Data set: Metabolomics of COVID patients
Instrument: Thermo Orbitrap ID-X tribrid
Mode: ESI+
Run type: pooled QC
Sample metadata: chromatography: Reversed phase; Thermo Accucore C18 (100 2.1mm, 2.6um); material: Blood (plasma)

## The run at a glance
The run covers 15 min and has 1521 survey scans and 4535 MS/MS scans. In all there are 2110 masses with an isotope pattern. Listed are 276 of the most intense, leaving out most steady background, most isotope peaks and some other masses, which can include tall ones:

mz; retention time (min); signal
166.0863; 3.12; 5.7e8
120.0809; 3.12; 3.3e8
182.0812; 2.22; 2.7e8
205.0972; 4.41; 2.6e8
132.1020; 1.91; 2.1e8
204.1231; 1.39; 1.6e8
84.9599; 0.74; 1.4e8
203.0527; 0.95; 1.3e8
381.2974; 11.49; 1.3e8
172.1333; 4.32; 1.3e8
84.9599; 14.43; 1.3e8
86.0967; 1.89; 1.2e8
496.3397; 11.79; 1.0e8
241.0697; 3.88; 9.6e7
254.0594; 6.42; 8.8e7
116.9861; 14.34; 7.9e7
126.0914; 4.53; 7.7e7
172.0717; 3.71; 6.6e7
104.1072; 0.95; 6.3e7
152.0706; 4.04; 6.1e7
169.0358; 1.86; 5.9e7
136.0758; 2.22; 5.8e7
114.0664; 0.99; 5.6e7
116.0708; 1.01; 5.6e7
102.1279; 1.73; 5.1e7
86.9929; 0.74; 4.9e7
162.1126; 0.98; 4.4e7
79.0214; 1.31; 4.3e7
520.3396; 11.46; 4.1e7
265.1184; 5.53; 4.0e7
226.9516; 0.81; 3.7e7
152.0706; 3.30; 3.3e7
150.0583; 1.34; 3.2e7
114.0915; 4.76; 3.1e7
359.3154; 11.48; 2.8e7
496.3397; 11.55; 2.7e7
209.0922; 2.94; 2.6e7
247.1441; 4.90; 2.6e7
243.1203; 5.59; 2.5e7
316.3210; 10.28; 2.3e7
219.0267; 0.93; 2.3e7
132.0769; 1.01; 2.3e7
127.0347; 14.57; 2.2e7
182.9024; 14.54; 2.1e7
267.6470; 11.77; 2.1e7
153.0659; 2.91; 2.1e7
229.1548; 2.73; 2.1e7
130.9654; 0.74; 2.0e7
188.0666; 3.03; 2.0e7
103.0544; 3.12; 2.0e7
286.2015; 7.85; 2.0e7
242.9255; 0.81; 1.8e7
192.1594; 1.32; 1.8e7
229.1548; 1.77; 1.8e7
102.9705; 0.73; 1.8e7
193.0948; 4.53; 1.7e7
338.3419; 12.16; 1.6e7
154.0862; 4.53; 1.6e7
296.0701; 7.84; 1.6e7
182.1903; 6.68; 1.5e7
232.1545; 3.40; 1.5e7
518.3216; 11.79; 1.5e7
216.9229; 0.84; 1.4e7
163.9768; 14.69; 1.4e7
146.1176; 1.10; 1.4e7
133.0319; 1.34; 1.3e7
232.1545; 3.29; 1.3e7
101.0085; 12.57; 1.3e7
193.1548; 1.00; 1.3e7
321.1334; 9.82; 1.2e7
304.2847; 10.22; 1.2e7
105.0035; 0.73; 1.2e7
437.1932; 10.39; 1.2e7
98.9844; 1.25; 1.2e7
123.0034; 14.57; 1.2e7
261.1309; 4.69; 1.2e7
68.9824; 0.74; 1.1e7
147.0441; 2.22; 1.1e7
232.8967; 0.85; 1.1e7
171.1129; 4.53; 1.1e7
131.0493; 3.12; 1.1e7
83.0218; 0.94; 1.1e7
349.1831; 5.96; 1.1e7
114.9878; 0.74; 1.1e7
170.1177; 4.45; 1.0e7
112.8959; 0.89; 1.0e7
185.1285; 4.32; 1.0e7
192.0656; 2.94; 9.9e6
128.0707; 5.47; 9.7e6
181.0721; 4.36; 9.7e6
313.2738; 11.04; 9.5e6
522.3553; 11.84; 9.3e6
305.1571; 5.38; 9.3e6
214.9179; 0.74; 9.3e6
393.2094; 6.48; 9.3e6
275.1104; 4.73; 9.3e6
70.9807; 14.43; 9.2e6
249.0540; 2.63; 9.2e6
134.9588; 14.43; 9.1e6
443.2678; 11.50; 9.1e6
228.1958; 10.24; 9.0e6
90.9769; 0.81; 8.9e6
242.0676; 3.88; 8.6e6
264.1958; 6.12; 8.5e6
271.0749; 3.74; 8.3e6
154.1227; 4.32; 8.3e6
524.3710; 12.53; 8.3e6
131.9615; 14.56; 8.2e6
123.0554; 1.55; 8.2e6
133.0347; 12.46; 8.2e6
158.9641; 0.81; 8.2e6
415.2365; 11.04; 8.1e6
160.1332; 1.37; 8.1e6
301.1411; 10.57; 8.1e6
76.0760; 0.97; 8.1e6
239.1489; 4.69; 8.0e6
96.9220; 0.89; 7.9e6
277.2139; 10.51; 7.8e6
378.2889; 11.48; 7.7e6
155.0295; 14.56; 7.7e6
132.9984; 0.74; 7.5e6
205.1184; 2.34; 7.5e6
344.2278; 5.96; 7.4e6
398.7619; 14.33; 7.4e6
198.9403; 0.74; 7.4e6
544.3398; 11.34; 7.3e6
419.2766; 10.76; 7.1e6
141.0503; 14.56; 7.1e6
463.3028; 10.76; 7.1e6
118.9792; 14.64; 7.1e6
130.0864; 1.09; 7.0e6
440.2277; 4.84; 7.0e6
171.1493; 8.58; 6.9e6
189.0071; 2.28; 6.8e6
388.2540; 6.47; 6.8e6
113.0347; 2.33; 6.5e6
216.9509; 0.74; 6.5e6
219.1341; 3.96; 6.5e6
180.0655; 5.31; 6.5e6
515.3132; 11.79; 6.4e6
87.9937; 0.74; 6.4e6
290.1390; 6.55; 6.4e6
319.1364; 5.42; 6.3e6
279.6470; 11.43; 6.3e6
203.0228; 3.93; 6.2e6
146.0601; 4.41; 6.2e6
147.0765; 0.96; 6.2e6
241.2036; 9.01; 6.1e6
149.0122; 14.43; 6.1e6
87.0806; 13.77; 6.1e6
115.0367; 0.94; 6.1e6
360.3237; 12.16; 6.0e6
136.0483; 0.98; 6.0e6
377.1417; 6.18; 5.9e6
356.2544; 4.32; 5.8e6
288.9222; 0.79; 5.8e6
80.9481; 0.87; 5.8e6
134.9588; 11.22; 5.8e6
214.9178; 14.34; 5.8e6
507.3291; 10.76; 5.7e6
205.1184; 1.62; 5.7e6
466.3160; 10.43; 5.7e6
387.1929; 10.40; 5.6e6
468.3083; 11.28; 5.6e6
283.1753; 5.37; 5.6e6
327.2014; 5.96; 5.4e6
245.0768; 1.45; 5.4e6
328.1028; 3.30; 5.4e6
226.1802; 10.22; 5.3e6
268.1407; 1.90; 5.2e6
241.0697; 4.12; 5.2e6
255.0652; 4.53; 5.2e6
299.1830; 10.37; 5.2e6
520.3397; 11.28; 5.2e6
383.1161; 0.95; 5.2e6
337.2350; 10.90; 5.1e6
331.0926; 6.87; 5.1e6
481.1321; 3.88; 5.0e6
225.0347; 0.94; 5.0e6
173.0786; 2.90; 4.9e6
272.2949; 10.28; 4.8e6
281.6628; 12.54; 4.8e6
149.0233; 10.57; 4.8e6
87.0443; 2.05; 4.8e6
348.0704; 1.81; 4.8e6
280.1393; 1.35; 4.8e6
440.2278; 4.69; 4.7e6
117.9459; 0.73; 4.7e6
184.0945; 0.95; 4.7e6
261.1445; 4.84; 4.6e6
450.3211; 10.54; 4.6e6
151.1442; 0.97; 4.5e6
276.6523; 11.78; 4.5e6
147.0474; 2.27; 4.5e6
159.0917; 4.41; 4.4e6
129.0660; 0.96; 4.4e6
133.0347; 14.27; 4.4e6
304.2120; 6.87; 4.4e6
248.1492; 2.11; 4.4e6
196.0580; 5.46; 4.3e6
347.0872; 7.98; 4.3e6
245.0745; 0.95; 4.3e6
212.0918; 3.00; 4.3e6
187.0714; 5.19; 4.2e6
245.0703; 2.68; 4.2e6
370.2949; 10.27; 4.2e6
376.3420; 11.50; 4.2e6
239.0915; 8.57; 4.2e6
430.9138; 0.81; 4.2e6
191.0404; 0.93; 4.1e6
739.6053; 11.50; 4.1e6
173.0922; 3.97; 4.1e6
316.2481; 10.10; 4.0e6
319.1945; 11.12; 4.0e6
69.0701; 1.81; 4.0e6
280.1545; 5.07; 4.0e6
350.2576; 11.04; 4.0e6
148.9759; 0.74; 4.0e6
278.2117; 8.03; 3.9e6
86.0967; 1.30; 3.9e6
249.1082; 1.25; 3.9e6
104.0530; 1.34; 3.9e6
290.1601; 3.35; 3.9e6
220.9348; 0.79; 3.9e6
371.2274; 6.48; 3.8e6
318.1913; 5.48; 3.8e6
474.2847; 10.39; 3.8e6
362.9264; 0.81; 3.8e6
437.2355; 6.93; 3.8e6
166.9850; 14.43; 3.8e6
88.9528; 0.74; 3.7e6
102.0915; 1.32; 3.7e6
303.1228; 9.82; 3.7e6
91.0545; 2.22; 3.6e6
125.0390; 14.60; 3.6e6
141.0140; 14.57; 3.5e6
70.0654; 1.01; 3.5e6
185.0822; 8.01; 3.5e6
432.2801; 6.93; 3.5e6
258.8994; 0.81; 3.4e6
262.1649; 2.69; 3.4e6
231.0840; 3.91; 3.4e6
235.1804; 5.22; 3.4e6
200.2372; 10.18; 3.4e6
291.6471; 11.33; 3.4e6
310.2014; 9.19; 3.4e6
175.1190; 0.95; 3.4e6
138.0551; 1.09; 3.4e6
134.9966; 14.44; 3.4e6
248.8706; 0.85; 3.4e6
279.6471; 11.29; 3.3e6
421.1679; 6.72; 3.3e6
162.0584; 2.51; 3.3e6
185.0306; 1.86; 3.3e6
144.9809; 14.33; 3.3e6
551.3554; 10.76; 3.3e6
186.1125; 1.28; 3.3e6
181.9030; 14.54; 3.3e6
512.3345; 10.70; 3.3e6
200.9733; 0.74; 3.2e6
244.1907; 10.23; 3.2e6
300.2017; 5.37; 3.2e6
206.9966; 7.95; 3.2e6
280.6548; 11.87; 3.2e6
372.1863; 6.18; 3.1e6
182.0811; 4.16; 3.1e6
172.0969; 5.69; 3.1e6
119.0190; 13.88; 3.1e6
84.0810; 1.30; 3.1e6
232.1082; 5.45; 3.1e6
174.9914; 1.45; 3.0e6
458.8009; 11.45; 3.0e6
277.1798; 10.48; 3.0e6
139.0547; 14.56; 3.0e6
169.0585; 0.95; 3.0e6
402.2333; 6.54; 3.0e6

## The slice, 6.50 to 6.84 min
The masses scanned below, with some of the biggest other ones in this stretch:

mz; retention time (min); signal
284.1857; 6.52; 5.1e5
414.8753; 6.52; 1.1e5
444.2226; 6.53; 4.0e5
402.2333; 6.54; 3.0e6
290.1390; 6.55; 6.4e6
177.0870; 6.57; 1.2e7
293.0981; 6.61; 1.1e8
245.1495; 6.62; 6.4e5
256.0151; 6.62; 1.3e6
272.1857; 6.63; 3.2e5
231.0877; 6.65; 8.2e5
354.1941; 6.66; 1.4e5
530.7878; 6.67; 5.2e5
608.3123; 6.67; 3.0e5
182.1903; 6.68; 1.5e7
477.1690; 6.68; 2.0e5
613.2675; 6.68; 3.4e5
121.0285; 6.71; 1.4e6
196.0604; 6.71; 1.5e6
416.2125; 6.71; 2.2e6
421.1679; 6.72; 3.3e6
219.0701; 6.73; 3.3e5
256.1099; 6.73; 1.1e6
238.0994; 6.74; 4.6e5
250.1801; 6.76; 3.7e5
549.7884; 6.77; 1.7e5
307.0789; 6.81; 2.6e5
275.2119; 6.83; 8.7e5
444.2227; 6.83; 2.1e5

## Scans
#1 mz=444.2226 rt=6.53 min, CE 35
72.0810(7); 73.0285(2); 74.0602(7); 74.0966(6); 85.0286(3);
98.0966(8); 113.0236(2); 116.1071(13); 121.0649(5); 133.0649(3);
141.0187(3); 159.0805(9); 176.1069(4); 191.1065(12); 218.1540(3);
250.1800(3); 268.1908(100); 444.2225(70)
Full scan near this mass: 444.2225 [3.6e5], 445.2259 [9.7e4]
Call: Likely formula C21H33NO9 ([M+H]+, ion C21H34NO9+). Estimated probability 0.96.
Chance of each structure for C21H33NO9 [M+H]+:
COCCc1ccc(OCC(CNC(C)C)OC2OC(C(=O)O)C(O)C(O)C2O)cc1 (in silico) 22%
other 78%
Peaks:
444.2225 precursor
268.1908 C15H26NO3+
191.1065 C12H15O2+
176.1069 C11H14NO+
159.0805 C11H11O+
121.0649 C8H9O+
116.1071 C6H14NO+
98.0966 C6H12N+
74.0966 C4H12N+
74.0602 C3H8NO+
72.0810 C4H10N+

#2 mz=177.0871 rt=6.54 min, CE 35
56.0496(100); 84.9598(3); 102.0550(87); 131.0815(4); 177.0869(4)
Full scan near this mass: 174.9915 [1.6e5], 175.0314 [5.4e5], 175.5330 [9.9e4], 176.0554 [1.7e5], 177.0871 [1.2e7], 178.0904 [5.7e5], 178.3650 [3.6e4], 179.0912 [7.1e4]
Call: Likely formula C6H12N2O4 ([M+H]+, ion C6H13N2O4+). Estimated probability 0.99. Likely class: Carboxylic acids and derivatives.
Chance of each structure for C6H12N2O4 [M+H]+:
Ethylenediaminediacetic acid, O=C(O)CNCCNCC(=O)O 41%
2-amino-3-(carboxymethylamino)butanoic acid, CC(NCC(=O)O)C(N)C(=O)O 5%
2-amino-4-(carboxymethylamino)butanoic acid, NC(CCNCC(=O)O)C(=O)O (in silico) 3%
other 51%
Peaks:
177.0869 precursor
131.0815 C5H11N2O2+
102.0550 C4H8NO2+
56.0496 C3H6N+

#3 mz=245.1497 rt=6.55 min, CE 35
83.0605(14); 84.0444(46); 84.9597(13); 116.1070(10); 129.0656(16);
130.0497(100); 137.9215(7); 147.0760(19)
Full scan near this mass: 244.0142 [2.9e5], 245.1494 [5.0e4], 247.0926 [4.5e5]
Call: [M+H]+ of C11H20N2O4; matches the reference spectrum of CCCCCC(=O)NC(CCC(N)=O)C(=O)O.
Peaks:
147.0760 C5H11N2O3+ (piece *NC(CCC(N)=O)C(=O)O)
130.0497 C5H8NO3+ (piece *C(CCC(N)=O)C(=O)O)
129.0656 C5H9N2O2+
116.1070 C6H14NO+ (piece *NC(=O)CCCCC)
84.0444 C4H6NO+
83.0605 C4H7N2+

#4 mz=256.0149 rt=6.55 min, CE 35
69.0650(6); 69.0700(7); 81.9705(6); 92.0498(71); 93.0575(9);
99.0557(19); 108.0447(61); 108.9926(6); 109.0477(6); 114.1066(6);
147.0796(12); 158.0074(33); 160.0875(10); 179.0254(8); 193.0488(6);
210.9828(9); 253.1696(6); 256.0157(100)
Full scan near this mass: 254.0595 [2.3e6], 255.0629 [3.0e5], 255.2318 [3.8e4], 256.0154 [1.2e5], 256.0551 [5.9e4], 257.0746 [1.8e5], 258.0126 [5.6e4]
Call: Composition C9H8Cl2N5+; not identified further. This scan alone may not settle the call.

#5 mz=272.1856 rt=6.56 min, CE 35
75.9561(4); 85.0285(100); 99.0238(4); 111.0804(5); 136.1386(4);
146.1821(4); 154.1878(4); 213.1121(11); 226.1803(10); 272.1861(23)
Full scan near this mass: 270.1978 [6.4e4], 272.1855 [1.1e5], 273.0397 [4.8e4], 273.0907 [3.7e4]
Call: Composition C14H26NO4+; not identified further. Estimated probability 1.00. Likely class: Fatty Acyls.
Peaks:
272.1861 precursor
226.1803 C13H24NO2+
213.1121 C11H17O4+
111.0804 C7H11O+
85.0285 C4H5O2+

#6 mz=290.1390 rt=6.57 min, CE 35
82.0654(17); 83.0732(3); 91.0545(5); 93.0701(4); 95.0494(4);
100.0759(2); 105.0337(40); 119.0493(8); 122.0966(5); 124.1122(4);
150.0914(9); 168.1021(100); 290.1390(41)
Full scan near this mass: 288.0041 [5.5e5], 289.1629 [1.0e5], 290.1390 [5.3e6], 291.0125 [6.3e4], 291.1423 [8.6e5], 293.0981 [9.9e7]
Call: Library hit: Benzoylecgonine; C16H19NO4; [M+H]+; CN1C2CCC1C(C(=O)O)C(OC(=O)c1ccccc1)C2. (Benzene and substituted derivatives).
Peaks:
290.1390 precursor
168.1021 C9H14NO2+ (piece *C1CC2CCC(C1C(=O)O)N2C)
150.0914 C9H12NO+
124.1122 C8H14N+
122.0966 C8H12N+
119.0493 C8H7O+
105.0337 C7H5O+ benzoyl
100.0759 C5H10NO+
93.0701 C7H9+
91.0545 C7H7+
82.0654 C5H8N+

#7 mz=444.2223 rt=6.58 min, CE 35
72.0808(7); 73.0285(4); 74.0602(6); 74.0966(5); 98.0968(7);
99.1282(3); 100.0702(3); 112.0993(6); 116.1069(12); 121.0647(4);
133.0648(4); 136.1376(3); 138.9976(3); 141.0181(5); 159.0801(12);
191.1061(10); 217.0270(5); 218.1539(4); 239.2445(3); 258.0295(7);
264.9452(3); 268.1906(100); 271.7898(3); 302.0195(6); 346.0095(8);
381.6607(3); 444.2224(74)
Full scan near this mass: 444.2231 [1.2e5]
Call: Likely formula C21H33NO9 ([M+H]+, ion C21H34NO9+). Estimated probability 0.93.
Chance of each structure for C21H33NO9 [M+H]+:
COCCc1ccc(OCC(CNC(C)C)OC2OC(C(=O)O)C(O)C(O)C2O)cc1 (in silico) 22%
other 78%
Peaks:
444.2224 precursor
268.1906 C15H26NO3+
191.1061 C12H15O2+
159.0801 C11H11O+
141.0181 C6H5O4+
133.0648 C9H9O+
116.1069 C6H14NO+
98.0968 C6H12N+
74.0966 C4H12N+
74.0602 C3H8NO+
72.0808 C4H10N+

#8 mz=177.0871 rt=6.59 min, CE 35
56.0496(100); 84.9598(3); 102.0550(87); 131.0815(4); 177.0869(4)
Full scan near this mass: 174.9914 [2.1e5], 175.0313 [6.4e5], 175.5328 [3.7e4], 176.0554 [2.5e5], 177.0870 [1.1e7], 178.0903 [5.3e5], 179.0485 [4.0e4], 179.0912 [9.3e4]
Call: Likely formula C6H12N2O4 ([M+H]+, ion C6H13N2O4+). Estimated probability 0.99. Likely class: Carboxylic acids and derivatives.
Chance of each structure for C6H12N2O4 [M+H]+:
Ethylenediaminediacetic acid, O=C(O)CNCCNCC(=O)O 41%
2-amino-3-(carboxymethylamino)butanoic acid, CC(NCC(=O)O)C(N)C(=O)O 5%
2-amino-4-(carboxymethylamino)butanoic acid, NC(CCNCC(=O)O)C(=O)O (in silico) 3%
other 51%
Peaks:
177.0869 precursor
102.0550 C4H8NO2+
56.0496 C3H6N+

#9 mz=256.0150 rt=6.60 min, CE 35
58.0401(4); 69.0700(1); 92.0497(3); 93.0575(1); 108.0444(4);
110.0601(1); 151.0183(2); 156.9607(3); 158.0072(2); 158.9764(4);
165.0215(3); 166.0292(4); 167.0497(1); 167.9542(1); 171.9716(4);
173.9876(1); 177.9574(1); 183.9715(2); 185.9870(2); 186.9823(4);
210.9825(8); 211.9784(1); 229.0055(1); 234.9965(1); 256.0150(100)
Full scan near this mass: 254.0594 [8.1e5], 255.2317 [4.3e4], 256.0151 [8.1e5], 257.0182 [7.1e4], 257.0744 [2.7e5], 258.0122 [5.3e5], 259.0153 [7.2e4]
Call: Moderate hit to lamotrigine, Nc1nnc(-c2cccc(Cl)c2Cl)c(N)n1; C9H7Cl2N5 as [M+H]+. The formula is firmer than the structure. Compound class: Benzenoids / Benzene and substituted derivatives.
Peaks:
256.0150 precursor
211.9784 C8H4Cl2N3+
186.9823 C7H5Cl2N2+
173.9876 C7H6Cl2N+
171.9716 C7H4Cl2N+
166.0292 C8H7ClN2+•
165.0215 C8H6ClN2+

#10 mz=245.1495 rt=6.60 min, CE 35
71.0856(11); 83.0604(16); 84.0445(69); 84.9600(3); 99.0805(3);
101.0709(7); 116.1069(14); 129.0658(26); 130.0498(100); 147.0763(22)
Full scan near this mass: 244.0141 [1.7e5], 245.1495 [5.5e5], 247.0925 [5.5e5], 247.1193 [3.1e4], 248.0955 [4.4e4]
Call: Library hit: CCCCCC(=O)NC(CCC(N)=O)C(=O)O; C11H20N2O4; [M+H]+.
Peaks:
147.0763 C5H11N2O3+ (piece *NC(CCC(N)=O)C(=O)O)
130.0498 C5H8NO3+ (piece *C(CCC(N)=O)C(=O)O)
129.0658 C5H9N2O2+
116.1069 C6H14NO+ (piece *NC(=O)CCCCC)
101.0709 C4H9N2O+
99.0805 C6H11O+ (piece *C(=O)CCCCC)
84.0445 C4H6NO+
83.0604 C4H7N2+
71.0856 C5H11+ (piece *CCCCC)

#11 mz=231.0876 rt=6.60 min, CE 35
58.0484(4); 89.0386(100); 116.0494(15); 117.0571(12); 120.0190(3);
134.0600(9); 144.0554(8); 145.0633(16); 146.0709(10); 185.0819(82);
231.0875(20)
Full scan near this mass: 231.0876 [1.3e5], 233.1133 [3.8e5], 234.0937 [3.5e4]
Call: Tentatively Hydralazine pyruvate hydrazone, CC(=NNc1nncc2ccccc12)C(=O)O or a related isomer (C11H10N4O2, [M+H]+). Estimated probability 0.52. Likely class: Diazines.
Chance of each structure for C11H10N4O2 [M+H]+:
Hydralazine pyruvate hydrazone, CC(=NNc1nncc2ccccc12)C(=O)O 36%
other 64%
Peaks:
231.0875 precursor
185.0819 C10H9N4+
146.0709 C8H8N3+
145.0633 C8H7N3+•
144.0554 C8H6N3+
134.0600 C8H8NO+
117.0571 C8H7N+•
116.0494 C8H6N+
89.0386 C7H5+

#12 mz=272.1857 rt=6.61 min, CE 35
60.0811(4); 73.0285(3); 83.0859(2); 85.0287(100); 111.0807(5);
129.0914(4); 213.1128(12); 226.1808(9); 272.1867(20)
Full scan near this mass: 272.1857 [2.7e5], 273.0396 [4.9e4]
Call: Level 3: CAR 7:1 | C14H25NO4 | [M+H]+. Double-bond position and branching are not determined.
Peaks:
272.1867 precursor
226.1808 C13H24NO2+
213.1128 C11H17O4+
129.0914 C7H13O2+
111.0807 C7H11O+
85.0287 C4H5O2+

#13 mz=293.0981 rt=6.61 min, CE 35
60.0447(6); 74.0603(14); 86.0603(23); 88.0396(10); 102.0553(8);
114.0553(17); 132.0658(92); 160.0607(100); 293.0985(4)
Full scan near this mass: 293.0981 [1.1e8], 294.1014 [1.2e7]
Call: Putatively EDTA (C10H16N2O8, [M+H]+): O=C(O)CN(CCN(CC(=O)O)CC(=O)O)CC(=O)O. Class: Organic acids and derivatives > Carboxylic acids and derivatives.
Peaks:
293.0985 precursor
160.0607 C6H10NO4+ (piece *CCN(CC(=O)O)CC(=O)O)
132.0658 C5H10NO3+
114.0553 C5H8NO2+
102.0553 C4H8NO2+
88.0396 C3H6NO2+
86.0603 C4H8NO+
74.0603 C3H8NO+
60.0447 C2H6NO+

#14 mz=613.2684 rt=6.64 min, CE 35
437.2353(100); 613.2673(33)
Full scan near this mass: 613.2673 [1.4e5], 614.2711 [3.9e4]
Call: Likely formula C24H46O16 ([M+Na]+, ion C24H46NaO16+). Estimated probability 0.87. Likely class: Organooxygen compounds. This ion alone may not settle the call.
Peaks:
613.2673 precursor
437.2353 C18H38NaO10+

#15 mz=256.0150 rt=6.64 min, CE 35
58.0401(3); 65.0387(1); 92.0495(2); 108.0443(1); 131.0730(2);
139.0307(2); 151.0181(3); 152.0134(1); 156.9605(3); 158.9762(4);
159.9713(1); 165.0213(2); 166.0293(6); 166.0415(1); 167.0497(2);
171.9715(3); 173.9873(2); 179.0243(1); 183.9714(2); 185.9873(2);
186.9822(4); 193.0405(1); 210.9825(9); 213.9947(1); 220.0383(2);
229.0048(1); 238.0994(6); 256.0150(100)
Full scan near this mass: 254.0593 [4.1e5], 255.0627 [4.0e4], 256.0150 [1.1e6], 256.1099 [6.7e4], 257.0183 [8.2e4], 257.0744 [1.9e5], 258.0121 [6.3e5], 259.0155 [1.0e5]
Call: Best structure, with high confidence: lamotrigine, Nc1nnc(-c2cccc(Cl)c2Cl)c(N)n1 (C9H7Cl2N5, [M+H]+). Estimated probability 0.96. Likely class: Benzene and substituted derivatives.
Chance of each structure for C9H7Cl2N5 [M+H]+:
lamotrigine, Nc1nnc(-c2cccc(Cl)c2Cl)c(N)n1 96%
other 4%
Peaks:
256.0150 precursor
229.0048 C8H7Cl2N4+
220.0383 C9H7ClN5+
186.9822 C7H5Cl2N2+
173.9873 C7H6Cl2N+
171.9715 C7H4Cl2N+
166.0293 C8H7ClN2+•
165.0213 C8H6ClN2+
159.9713 C6H4Cl2N+
152.0134 C7H5ClN2+•
92.0495 C6H6N+
65.0387 C5H5+

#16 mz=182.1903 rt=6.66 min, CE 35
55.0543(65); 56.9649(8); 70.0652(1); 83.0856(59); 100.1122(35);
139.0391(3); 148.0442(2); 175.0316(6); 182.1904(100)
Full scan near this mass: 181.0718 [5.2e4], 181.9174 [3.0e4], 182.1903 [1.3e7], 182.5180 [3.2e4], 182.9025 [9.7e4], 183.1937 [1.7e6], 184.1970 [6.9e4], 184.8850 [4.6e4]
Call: Composition C12H24N+; not identified further. Estimated probability 1.00.
Peaks:
182.1904 precursor
100.1122 C6H14N+
83.0856 C6H11+
55.0543 C4H7+

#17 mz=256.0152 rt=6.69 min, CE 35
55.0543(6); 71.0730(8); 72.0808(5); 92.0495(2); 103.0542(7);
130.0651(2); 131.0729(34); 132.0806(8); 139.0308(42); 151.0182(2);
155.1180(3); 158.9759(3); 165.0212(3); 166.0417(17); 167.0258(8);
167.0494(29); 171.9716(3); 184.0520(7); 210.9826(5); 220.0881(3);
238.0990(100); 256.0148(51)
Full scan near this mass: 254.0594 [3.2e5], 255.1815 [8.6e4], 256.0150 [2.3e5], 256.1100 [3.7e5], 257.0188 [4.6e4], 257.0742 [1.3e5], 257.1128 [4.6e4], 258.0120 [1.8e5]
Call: Composition C9H8Cl2N5+; not identified further. This scan alone may not settle the call. Some main peaks are unassigned, so the spectrum may be mixed. The spectrum may be mixed.

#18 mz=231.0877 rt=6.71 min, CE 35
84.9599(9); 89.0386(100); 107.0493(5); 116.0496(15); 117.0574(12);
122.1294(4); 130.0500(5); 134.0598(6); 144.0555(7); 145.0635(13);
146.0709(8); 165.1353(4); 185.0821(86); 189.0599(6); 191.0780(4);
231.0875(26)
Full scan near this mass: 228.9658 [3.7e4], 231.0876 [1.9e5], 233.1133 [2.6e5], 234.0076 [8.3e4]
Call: Tentatively Hydralazine pyruvate hydrazone, CC(=NNc1nncc2ccccc12)C(=O)O or a related isomer (C11H10N4O2, [M+H]+). Estimated probability 0.52. Likely class: Diazines.
Chance of each structure for C11H10N4O2 [M+H]+:
Hydralazine pyruvate hydrazone, CC(=NNc1nncc2ccccc12)C(=O)O 35%
other 65%
Peaks:
231.0875 precursor
185.0821 C10H9N4+
146.0709 C8H8N3+
145.0635 C8H7N3+•
144.0555 C8H6N3+
134.0598 C8H8NO+
117.0574 C8H7N+•
116.0496 C8H6N+
107.0493 C7H7O+
89.0386 C7H5+

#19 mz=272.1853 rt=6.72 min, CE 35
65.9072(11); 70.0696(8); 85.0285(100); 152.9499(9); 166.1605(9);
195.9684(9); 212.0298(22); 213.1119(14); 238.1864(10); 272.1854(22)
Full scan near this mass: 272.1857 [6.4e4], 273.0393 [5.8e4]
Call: Composition C14H26NO4+; not identified further. Estimated probability 0.97. Likely class: Fatty Acyls. This scan alone may not settle the call.
Peaks:
272.1854 precursor
213.1119 C11H17O4+
85.0285 C4H5O2+

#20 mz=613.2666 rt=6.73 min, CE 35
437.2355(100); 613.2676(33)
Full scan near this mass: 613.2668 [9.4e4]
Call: Likely formula C24H46O16 ([M+Na]+, ion C24H46NaO16+). Estimated probability 0.81. Likely class: Organooxygen compounds. This ion alone may not settle the call.
Peaks:
613.2676 precursor
437.2355 C18H38NaO10+

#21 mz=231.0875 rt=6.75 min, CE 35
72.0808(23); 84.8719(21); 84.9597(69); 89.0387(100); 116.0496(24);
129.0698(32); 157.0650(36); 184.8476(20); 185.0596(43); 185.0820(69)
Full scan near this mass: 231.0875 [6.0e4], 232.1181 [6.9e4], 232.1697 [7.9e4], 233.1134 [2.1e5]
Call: [M+H]+ of C11H10N4O2; best candidate, uncertain: Hydralazine pyruvate hydrazone, CC(=NNc1nncc2ccccc12)C(=O)O. Estimated probability 0.59.
Chance of each structure for C11H10N4O2 [M+H]+:
Hydralazine pyruvate hydrazone, CC(=NNc1nncc2ccccc12)C(=O)O 59%
other 41%
Peaks:
185.0820 C10H9N4+
116.0496 C8H6N+
89.0387 C7H5+

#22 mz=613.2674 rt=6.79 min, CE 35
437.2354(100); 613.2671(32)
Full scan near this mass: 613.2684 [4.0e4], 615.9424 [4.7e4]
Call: Likely formula C24H46O16 ([M+Na]+, ion C24H46NaO16+). Estimated probability 0.87. Likely class: Organooxygen compounds. This ion alone may not settle the call.
Peaks:
613.2671 precursor
437.2354 C18H38NaO10+

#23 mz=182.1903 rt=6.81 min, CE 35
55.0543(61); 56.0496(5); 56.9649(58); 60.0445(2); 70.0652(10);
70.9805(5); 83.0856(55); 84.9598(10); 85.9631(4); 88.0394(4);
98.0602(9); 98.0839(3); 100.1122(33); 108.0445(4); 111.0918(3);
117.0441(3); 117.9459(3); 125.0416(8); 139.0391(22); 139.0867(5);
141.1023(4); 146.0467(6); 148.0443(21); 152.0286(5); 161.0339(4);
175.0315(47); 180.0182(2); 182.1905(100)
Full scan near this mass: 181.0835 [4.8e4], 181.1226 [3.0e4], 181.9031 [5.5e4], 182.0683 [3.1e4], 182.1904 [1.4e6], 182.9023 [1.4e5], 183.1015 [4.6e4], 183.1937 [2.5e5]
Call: Composition C12H24N+; not identified further.

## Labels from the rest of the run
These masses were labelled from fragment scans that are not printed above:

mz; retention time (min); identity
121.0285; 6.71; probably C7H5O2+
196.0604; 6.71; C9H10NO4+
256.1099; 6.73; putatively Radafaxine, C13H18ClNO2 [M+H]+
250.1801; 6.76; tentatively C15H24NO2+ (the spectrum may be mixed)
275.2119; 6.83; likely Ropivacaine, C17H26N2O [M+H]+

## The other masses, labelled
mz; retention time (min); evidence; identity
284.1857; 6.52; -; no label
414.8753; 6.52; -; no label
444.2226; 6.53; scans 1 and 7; probably C21H33NO9 [M+H]+
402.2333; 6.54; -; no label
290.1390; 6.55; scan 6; putatively Benzoylecgonine, C16H19NO4 [M+H]+
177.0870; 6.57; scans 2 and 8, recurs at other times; probably C6H12N2O4 [M+H]+ (perhaps background, or a peak's tail)
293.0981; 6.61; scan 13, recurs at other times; putatively EDTA, C10H16N2O8 [M+H]+, usually a lab contaminant (perhaps background, or a peak's tail)
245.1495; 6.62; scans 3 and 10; putatively CCCCCC(=O)NC(CCC(N)=O)C(=O)O, C11H20N2O4 [M+H]+
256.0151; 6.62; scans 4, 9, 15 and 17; lamotrigine, C9H7Cl2N5 [M+H]+
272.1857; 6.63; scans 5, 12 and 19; CAR 7:1, C14H25NO4 [M+H]+
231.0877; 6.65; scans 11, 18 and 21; tentatively Hydralazine pyruvate hydrazone or an isomer, C11H10N4O2 [M+H]+
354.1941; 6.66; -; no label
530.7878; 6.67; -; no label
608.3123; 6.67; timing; probably [M+NH4]+ of the molecule that gives 613.2675 (C24H46O16)
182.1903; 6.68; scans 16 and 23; C12H24N+
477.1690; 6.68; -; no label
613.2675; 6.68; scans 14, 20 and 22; probably C24H46O16 [M+Na]+
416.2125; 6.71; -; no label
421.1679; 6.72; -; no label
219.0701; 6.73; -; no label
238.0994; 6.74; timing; probably [M+H-H2O]+ of the molecule that gives 256.1099 (putatively Radafaxine)
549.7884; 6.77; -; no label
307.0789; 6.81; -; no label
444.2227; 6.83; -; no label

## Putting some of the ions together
- At 6.68 min, 2 masses probably come from one molecule, C24H46O16: 613.2675 [M+Na]+ and 608.3123 [M+NH4]+.
- At 6.73 min, 2 masses probably come from one molecule, putatively Radafaxine (C13H18ClNO2): 256.1099 [M+H]+ and 238.0994 [M+H-H2O]+.